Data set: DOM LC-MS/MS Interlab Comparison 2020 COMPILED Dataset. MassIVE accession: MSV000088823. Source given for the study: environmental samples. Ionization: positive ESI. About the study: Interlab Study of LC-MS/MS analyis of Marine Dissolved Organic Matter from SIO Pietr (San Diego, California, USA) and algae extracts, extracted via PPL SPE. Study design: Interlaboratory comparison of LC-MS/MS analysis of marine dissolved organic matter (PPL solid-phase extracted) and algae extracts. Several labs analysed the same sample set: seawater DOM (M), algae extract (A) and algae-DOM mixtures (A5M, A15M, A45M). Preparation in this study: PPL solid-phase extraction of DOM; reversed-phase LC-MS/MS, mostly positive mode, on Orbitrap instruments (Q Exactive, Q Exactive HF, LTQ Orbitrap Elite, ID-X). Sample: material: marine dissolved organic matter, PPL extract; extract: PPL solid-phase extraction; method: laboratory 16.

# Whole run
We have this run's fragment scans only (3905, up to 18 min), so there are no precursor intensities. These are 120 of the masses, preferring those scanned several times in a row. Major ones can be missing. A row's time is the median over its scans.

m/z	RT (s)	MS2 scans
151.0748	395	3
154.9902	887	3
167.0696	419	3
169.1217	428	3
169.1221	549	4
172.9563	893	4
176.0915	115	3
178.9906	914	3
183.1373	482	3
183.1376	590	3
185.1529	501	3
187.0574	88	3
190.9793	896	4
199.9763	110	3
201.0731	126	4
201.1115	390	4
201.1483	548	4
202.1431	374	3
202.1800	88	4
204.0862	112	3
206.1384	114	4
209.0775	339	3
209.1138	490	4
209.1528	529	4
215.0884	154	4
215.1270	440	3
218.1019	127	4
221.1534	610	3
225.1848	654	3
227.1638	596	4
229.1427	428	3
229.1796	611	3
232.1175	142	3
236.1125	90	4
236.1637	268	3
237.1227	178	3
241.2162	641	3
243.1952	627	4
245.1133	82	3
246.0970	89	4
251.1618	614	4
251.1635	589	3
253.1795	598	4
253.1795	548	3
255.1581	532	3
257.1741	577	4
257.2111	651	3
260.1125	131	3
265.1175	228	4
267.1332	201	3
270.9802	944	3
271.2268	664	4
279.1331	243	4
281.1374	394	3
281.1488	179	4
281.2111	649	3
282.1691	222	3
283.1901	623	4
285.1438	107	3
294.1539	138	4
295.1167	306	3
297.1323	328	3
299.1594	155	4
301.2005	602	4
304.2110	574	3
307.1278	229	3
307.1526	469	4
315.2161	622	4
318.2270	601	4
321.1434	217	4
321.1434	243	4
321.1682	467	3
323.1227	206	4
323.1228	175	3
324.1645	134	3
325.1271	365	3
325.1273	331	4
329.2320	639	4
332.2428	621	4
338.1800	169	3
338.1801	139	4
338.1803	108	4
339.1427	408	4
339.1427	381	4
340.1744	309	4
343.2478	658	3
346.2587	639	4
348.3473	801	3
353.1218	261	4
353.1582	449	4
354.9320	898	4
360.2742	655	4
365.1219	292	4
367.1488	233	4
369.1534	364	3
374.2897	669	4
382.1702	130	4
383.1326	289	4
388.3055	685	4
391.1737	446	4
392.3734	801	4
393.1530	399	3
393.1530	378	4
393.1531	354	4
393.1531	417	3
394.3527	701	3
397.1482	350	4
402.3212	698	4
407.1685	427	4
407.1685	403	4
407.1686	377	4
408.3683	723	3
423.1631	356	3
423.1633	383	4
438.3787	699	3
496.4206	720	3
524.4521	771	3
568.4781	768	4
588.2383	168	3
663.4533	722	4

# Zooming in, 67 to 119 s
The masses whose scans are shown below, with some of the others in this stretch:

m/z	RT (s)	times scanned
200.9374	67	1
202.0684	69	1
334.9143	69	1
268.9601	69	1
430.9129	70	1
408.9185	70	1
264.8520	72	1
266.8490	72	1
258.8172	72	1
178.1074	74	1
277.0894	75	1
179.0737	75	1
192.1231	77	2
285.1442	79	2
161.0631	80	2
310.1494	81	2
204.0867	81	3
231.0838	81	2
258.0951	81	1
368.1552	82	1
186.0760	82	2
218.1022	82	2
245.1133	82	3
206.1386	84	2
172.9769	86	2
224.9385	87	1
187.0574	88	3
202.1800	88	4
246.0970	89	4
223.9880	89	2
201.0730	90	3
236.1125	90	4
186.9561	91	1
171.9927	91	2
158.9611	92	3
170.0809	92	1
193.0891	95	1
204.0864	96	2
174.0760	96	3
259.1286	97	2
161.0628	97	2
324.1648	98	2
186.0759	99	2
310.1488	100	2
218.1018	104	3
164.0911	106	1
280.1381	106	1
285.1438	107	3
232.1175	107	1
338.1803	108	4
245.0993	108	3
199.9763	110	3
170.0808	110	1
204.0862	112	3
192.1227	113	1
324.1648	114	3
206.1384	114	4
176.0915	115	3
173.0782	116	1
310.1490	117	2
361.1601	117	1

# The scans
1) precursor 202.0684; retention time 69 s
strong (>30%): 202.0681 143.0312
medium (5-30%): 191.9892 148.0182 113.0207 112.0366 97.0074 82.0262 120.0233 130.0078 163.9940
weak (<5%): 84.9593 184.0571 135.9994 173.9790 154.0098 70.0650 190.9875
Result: Tentatively Glucosamine, NC1C(O)OC(CO)C(O)C1O or a related isomer (C6H13NO5, [M+Na]+). Class: Organooxygen compounds.
Ranked candidates for C6H13NO5 [M+Na]+: Glucosamine, NC1C(O)OC(CO)C(O)C1O (0.28); 2-amino-3,4,5,6-tetrahydroxyhexanal, NC(C=O)C(O)C(O)C(O)CO (0.10); something else (0.62)
Peak assignments: m/z 202.0681 C6H13NNaO5+ precursor; m/z 184.0571 C6H11NNaO4+; m/z 143.0312 C4H8NaO4+; m/z 113.0207 C3H6NaO3+; m/z 112.0366 C3H7NNaO2+; m/z 82.0262 C2H5NNaO+

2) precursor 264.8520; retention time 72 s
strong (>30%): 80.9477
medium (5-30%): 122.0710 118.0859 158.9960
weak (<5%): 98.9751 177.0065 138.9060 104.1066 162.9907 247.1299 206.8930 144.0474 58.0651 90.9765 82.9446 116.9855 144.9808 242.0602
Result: Reads as inorganic or metal-containing ion.

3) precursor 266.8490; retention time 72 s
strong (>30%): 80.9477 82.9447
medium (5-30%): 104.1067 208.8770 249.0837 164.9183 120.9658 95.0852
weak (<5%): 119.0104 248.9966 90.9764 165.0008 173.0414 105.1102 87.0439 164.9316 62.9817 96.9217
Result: Unassigned.

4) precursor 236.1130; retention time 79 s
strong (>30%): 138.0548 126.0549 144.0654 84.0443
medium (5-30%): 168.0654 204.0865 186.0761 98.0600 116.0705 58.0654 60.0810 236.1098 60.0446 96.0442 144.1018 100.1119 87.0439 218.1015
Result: [M+H]+ of C9H17NO6; probably Methyl 2-acetamido-2-deoxy-glucopyranoside, COC1OC(CO)C(O)C(O)C1NC(C)=O or a near isomer.
Peak assignments: m/z 236.1098 C9H18NO6+ precursor; m/z 218.1015 C9H16NO5+; m/z 204.0865 C8H14NO5+; m/z 186.0761 C8H12NO4+; m/z 168.0654 C8H10NO3+; m/z 144.1018 C7H14NO2+; m/z 144.0654 C6H10NO3+; m/z 138.0548 C7H8NO2+; m/z 126.0549 C6H8NO2+; m/z 116.0705 C5H10NO2+; m/z 100.1119 C6H14N+; m/z 98.0600 C5H8NO+; m/z 96.0442 C5H6NO+; m/z 87.0439 C4H7O2+; m/z 84.0443 C4H6NO+; m/z 60.0810 C3H10N+; m/z 60.0446 C2H6NO+; m/z 58.0654 C3H8N+

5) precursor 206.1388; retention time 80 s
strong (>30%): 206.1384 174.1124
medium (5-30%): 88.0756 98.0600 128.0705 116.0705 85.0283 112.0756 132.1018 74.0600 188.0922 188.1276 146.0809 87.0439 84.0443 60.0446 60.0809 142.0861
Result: C9H20NO4+; most likely C9H19NO4 as [M+H]+. No structure assigned.
Peak assignments: m/z 206.1384 C9H20NO4+ precursor; m/z 188.1276 C9H18NO3+; m/z 174.1124 C8H16NO3+; m/z 146.0809 C6H12NO3+; m/z 142.0861 C7H12NO2+; m/z 132.1018 C6H14NO2+; m/z 128.0705 C6H10NO2+; m/z 116.0705 C5H10NO2+; m/z 112.0756 C6H10NO+; m/z 98.0600 C5H8NO+; m/z 88.0756 C4H10NO+; m/z 87.0439 C4H7O2+; m/z 85.0283 C4H5O2+; m/z 84.0443 C4H6NO+; m/z 74.0600 C3H8NO+; m/z 60.0809 C3H10N+; m/z 60.0446 C2H6NO+

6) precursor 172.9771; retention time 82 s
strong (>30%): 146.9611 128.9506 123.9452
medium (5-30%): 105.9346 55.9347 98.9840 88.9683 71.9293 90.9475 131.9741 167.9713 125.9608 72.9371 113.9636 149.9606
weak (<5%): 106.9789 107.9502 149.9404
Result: Reads as inorganic or metal-containing ion.

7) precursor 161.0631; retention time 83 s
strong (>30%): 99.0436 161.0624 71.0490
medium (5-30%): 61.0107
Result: Tentative composition C7H13O2S+.
Ranked candidates for C7H13O2S [M]+: [(E)-4-methoxy-4-oxobut-2-enyl]-dimethylsulfanium, COC(=O)C=CC[S+](C)C (0.10); C=C(C[S+](C)C)C(=O)OC (in silico) (0.05); CC(=O)C(=O)CC[S+](C)C (in silico) (0.04); something else (0.81)
Peak assignments: m/z 161.0624 C7H13O2S+ precursor; m/z 99.0436 C5H7O2+; m/z 71.0490 C4H7O+; m/z 61.0107 C2H5S+

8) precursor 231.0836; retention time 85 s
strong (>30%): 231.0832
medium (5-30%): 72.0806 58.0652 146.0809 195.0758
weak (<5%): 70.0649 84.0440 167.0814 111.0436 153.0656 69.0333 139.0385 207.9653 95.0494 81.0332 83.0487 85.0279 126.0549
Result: Small ions: 95.0494 C6H7O+, 84.0440 C4H6NO+, 72.0806 C4H10N+, 70.0649 C4H8N+, 58.0652 C3H8N+. Often a marker: 84.0440 (glutamate or glutamine fragment), 70.0649 (proline immonium); isomers are possible.

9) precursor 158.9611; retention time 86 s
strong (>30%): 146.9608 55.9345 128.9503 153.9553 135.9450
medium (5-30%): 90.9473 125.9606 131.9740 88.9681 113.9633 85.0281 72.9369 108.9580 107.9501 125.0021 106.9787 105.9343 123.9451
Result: Reads as inorganic or metal-containing ion.

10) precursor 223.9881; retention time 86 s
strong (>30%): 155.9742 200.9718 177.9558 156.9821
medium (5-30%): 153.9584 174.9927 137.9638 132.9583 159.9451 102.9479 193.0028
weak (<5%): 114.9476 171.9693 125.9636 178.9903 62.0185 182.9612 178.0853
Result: Reads as inorganic or metal-containing ion.

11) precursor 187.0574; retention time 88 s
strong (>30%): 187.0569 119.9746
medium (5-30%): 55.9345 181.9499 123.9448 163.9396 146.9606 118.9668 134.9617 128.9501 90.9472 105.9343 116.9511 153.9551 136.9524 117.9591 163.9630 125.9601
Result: Tentative composition C6H12NaO5+. Much of the strong signal is not assigned to this ion.

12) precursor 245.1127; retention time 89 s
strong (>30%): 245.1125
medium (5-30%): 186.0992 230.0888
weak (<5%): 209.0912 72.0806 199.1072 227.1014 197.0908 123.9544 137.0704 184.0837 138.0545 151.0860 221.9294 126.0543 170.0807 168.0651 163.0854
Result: Likely Palythine, COC1=C(NCC(=O)O)CC(O)(CO)CC1=N (C10H16N2O5, [M+H]+).
Ranked candidates for C10H16N2O5 [M+H]+: Palythine, COC1=C(NCC(=O)O)CC(O)(CO)CC1=N (0.78); something else (0.22)
Peak assignments: m/z 245.1125 C10H17N2O5+ precursor; m/z 230.0888 C9H14N2O5+•; m/z 227.1014 C10H15N2O4+; m/z 209.0912 C10H13N2O3+; m/z 199.1072 C9H15N2O3+; m/z 197.0908 C9H13N2O3+; m/z 170.0807 C8H12NO3+ (piece *C1=C(OC)C(=N)CC(O)(CO)C1); m/z 151.0860 C8H11N2O+; m/z 138.0545 C7H8NO2+; m/z 137.0704 C7H9N2O+; m/z 126.0543 C6H8NO2+; m/z 72.0806 C4H10N+

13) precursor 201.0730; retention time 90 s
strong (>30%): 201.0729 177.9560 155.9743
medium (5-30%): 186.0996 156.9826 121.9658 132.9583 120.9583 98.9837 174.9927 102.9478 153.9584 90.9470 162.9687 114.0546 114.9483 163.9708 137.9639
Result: Tentative composition C7H14NaO5+. This scan alone may not settle the call. Much of the strong signal is not assigned to this ion.

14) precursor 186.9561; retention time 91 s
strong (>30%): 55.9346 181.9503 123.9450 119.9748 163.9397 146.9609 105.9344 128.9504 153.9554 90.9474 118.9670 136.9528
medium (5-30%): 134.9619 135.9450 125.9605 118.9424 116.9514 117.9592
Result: Reads as inorganic or metal-containing ion.

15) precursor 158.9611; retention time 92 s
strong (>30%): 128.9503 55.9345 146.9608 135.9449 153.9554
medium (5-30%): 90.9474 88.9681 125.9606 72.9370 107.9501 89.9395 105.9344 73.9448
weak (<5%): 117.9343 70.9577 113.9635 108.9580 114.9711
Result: Reads as inorganic or metal-containing ion.

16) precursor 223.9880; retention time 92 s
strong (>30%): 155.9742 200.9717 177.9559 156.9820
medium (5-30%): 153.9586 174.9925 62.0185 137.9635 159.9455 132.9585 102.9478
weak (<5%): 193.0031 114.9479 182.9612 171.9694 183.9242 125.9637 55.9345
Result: Reads as inorganic or metal-containing ion.

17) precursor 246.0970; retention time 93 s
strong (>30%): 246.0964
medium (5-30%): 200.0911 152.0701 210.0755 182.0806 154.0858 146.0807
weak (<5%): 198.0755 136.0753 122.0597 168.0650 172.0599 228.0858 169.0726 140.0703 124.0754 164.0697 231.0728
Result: Tentatively Mycosporine glycine, COC1=C(NCC(=O)O)CC(O)(CO)CC1=O (C10H15NO6, [M+H]+). Class: Carboxylic acids and derivatives.
Ranked candidates for C10H15NO6 [M+H]+: Mycosporine glycine, COC1=C(NCC(=O)O)CC(O)(CO)CC1=O (0.53); something else (0.47)
Peak assignments: m/z 246.0964 C10H16NO6+ precursor; m/z 228.0858 C10H14NO5+; m/z 210.0755 C10H12NO4+; m/z 200.0911 C9H14NO4+; m/z 198.0755 C9H12NO4+; m/z 182.0806 C9H12NO3+; m/z 172.0599 C7H10NO4+; m/z 168.0650 C8H10NO3+; m/z 164.0697 C9H10NO2+; m/z 154.0858 C8H12NO2+; m/z 152.0701 C8H10NO2+; m/z 146.0807 C6H12NO3+; m/z 140.0703 C7H10NO2+; m/z 136.0753 C8H10NO+; m/z 124.0754 C7H10NO+; m/z 122.0597 C7H8NO+

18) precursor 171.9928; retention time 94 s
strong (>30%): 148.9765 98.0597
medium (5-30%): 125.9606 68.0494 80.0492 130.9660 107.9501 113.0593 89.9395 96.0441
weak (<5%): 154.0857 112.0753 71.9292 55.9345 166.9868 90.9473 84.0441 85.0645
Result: Reads as inorganic or metal-containing ion. This scan alone may not settle the call.

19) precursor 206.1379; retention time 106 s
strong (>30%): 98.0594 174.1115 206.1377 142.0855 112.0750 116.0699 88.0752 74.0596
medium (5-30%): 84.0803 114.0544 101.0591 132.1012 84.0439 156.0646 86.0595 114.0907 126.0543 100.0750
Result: Ion formula C9H20NO4+; adduct and structure open.
Peak assignments: m/z 206.1377 C9H20NO4+ precursor; m/z 174.1115 C8H16NO3+; m/z 142.0855 C7H12NO2+; m/z 132.1012 C6H14NO2+; m/z 126.0543 C6H8NO2+; m/z 116.0699 C5H10NO2+; m/z 114.0907 C6H12NO+; m/z 112.0750 C6H10NO+; m/z 101.0591 C5H9O2+; m/z 100.0750 C5H10NO+; m/z 98.0594 C5H8NO+; m/z 88.0752 C4H10NO+; m/z 86.0595 C4H8NO+; m/z 84.0803 C5H10N+; m/z 84.0439 C4H6NO+; m/z 74.0596 C3H8NO+

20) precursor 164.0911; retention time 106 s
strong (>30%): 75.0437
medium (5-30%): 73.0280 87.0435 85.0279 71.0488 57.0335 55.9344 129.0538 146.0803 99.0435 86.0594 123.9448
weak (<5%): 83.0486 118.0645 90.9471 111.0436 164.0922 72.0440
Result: Ion formula C6H14NO4+; adduct and structure open. Class: Organooxygen compounds.
Peak assignments: m/z 164.0922 C6H14NO4+ precursor; m/z 146.0803 C6H12NO3+; m/z 129.0538 C6H9O3+; m/z 111.0436 C6H7O2+; m/z 99.0435 C5H7O2+; m/z 87.0435 C4H7O2+; m/z 86.0594 C4H8NO+; m/z 85.0279 C4H5O2+; m/z 83.0486 C5H7O+; m/z 75.0437 C3H7O2+; m/z 73.0280 C3H5O2+; m/z 71.0488 C4H7O+; m/z 57.0335 C3H5O+

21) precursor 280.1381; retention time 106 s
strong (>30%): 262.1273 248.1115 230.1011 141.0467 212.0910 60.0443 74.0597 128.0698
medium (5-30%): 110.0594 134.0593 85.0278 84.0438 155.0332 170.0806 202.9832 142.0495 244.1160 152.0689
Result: C11H22NO7+; most likely C11H21NO7 as [M+H]+. No structure assigned.
Peak assignments: m/z 262.1273 C11H20NO6+; m/z 248.1115 C10H18NO6+; m/z 244.1160 C11H18NO5+; m/z 230.1011 C10H16NO5+; m/z 212.0910 C10H14NO4+; m/z 170.0806 C8H12NO3+; m/z 134.0593 C8H8NO+; m/z 128.0698 C6H10NO2+; m/z 110.0594 C6H8NO+; m/z 85.0278 C4H5O2+; m/z 84.0438 C4H6NO+; m/z 74.0597 C3H8NO+; m/z 60.0443 C2H6NO+

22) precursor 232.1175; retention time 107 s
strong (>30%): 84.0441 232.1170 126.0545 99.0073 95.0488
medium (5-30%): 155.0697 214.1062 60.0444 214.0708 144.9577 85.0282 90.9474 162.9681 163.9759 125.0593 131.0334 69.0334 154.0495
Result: Ion formula C10H18NO5+; adduct and structure open.
Peak assignments: m/z 232.1170 C10H18NO5+ precursor; m/z 214.1062 C10H16NO4+; m/z 155.0697 C8H11O3+; m/z 154.0495 C7H8NO3+; m/z 131.0334 C5H7O4+; m/z 126.0545 C6H8NO2+; m/z 125.0593 C7H9O2+; m/z 99.0073 C4H3O3+; m/z 95.0488 C6H7O+; m/z 85.0282 C4H5O2+; m/z 84.0441 C4H6NO+; m/z 69.0334 C4H5O+; m/z 60.0444 C2H6NO+

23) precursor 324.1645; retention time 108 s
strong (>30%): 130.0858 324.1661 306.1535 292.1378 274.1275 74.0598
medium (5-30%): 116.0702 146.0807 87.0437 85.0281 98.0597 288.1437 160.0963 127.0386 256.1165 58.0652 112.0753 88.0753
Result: C13H26NO8+; most likely C13H25NO8 as [M+H]+. No structure assigned. Class: Organooxygen compounds.
Peak assignments: m/z 324.1661 C13H26NO8+ precursor; m/z 306.1535 C13H24NO7+; m/z 292.1378 C12H22NO7+; m/z 288.1437 C13H22NO6+; m/z 274.1275 C12H20NO6+; m/z 256.1165 C12H18NO5+; m/z 160.0963 C7H14NO3+; m/z 146.0807 C6H12NO3+; m/z 130.0858 C6H12NO2+; m/z 127.0386 C6H7O3+; m/z 116.0702 C5H10NO2+; m/z 112.0753 C6H10NO+; m/z 98.0597 C5H8NO+; m/z 88.0753 C4H10NO+; m/z 87.0437 C4H7O2+; m/z 85.0281 C4H5O2+; m/z 74.0598 C3H8NO+; m/z 58.0652 C3H8N+

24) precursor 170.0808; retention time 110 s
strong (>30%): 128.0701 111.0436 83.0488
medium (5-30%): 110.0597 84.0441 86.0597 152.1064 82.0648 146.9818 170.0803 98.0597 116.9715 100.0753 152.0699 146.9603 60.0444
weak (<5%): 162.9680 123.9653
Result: Ion formula C8H12NO3+; adduct and structure open.
Peak assignments: m/z 170.0803 C8H12NO3+ precursor; m/z 152.0699 C8H10NO2+; m/z 128.0701 C6H10NO2+; m/z 111.0436 C6H7O2+; m/z 110.0597 C6H8NO+; m/z 100.0753 C5H10NO+; m/z 98.0597 C5H8NO+; m/z 86.0597 C4H8NO+; m/z 84.0441 C4H6NO+; m/z 83.0488 C5H7O+; m/z 82.0648 C5H8N+; m/z 60.0444 C2H6NO+

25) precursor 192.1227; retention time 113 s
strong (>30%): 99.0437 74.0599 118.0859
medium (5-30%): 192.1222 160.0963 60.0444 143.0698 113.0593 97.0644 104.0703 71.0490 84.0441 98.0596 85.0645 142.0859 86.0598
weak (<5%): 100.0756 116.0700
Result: C8H18NO4+; most likely C8H17NO4 as [M+H]+. No structure assigned.
Peak assignments: m/z 192.1222 C8H18NO4+ precursor; m/z 160.0963 C7H14NO3+; m/z 143.0698 C7H11O3+; m/z 142.0859 C7H12NO2+; m/z 118.0859 C5H12NO2+; m/z 113.0593 C6H9O2+; m/z 104.0703 C4H10NO2+; m/z 100.0756 C5H10NO+; m/z 99.0437 C5H7O2+; m/z 98.0596 C5H8NO+; m/z 97.0644 C6H9O+; m/z 86.0598 C4H8NO+; m/z 85.0645 C5H9O+; m/z 84.0441 C4H6NO+; m/z 74.0599 C3H8NO+; m/z 71.0490 C4H7O+; m/z 60.0444 C2H6NO+

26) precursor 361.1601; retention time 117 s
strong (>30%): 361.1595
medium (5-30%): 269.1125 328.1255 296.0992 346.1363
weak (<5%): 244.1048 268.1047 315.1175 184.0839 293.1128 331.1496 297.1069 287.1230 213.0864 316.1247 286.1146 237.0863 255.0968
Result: C15H25N2O8+; most likely C15H24N2O8 as [M+H]+. No structure assigned.
Peak assignments: m/z 361.1595 C15H25N2O8+ precursor; m/z 346.1363 C14H22N2O8+•; m/z 331.1496 C14H23N2O7+; m/z 328.1255 C14H20N2O7+•; m/z 315.1175 C13H19N2O7+; m/z 297.1069 C13H17N2O6+; m/z 296.0992 C13H16N2O6+•; m/z 293.1128 C14H17N2O5+; m/z 287.1230 C12H19N2O6+; m/z 269.1125 C12H17N2O5+; m/z 268.1047 C12H16N2O5+•; m/z 255.0968 C11H15N2O5+; m/z 244.1048 C10H16N2O5+•; m/z 213.0864 C9H13N2O4+; m/z 184.0839 C8H12N2O3+•

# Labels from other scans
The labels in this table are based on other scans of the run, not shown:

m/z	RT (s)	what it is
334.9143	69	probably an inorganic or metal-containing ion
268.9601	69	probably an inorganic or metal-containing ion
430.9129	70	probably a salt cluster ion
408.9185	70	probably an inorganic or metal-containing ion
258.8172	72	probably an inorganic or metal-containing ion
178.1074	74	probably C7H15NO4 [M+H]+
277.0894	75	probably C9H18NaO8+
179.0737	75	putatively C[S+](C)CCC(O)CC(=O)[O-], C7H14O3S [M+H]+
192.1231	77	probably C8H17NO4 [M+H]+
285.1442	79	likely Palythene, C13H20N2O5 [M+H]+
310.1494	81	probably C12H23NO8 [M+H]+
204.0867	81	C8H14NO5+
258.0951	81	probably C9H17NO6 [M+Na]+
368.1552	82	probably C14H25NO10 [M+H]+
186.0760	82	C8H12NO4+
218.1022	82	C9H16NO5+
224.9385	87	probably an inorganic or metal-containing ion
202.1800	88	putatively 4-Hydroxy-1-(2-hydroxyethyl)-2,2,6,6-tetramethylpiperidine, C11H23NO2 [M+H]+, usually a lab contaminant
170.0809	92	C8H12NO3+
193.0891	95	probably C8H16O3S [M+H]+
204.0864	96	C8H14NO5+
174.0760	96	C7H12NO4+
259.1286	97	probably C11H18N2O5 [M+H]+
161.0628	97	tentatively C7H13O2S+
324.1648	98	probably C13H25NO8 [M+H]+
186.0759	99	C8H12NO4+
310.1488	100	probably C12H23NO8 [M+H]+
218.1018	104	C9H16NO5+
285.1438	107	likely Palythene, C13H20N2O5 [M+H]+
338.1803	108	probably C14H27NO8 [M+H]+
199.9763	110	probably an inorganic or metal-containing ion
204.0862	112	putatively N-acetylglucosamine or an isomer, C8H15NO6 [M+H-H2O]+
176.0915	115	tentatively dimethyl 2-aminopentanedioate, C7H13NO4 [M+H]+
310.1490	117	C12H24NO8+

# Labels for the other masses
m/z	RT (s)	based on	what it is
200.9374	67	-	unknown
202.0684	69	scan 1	tentatively Glucosamine or an isomer, C6H13NO5 [M+Na]+
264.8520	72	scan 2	probably an inorganic or metal-containing ion
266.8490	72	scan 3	unknown
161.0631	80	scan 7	tentatively C7H13O2S+
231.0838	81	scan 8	unknown
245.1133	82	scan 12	likely Palythine, C10H16N2O5 [M+H]+
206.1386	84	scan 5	probably C9H19NO4 [M+H]+
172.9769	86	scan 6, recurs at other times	probably an inorganic or metal-containing ion (perhaps background, or a peak's tail)
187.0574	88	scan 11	tentatively C6H12NaO5+ (the spectrum may be mixed)
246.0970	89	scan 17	tentatively Mycosporine glycine, C10H15NO6 [M+H]+
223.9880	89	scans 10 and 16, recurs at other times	probably an inorganic or metal-containing ion (perhaps background, or a peak's tail)
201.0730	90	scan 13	tentatively C7H14NaO5+ (the spectrum may be mixed)
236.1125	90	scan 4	likely Methyl 2-acetamido-2-deoxy-glucopyranoside or an isomer, C9H17NO6 [M+H]+
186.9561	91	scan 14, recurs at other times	probably an inorganic or metal-containing ion (perhaps background, or a peak's tail)
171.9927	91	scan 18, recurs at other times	probably an inorganic or metal-containing ion (perhaps background, or a peak's tail)
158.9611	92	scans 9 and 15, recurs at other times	probably an inorganic or metal-containing ion (perhaps background, or a peak's tail)
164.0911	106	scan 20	C6H14NO4+
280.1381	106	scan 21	probably C11H21NO7 [M+H]+
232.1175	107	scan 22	C10H18NO5+
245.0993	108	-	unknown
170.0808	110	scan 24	C8H12NO3+
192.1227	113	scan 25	probably C8H17NO4 [M+H]+
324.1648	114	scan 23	probably C13H25NO8 [M+H]+
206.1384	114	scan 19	C9H20NO4+
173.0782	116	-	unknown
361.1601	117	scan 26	probably C15H24N2O8 [M+H]+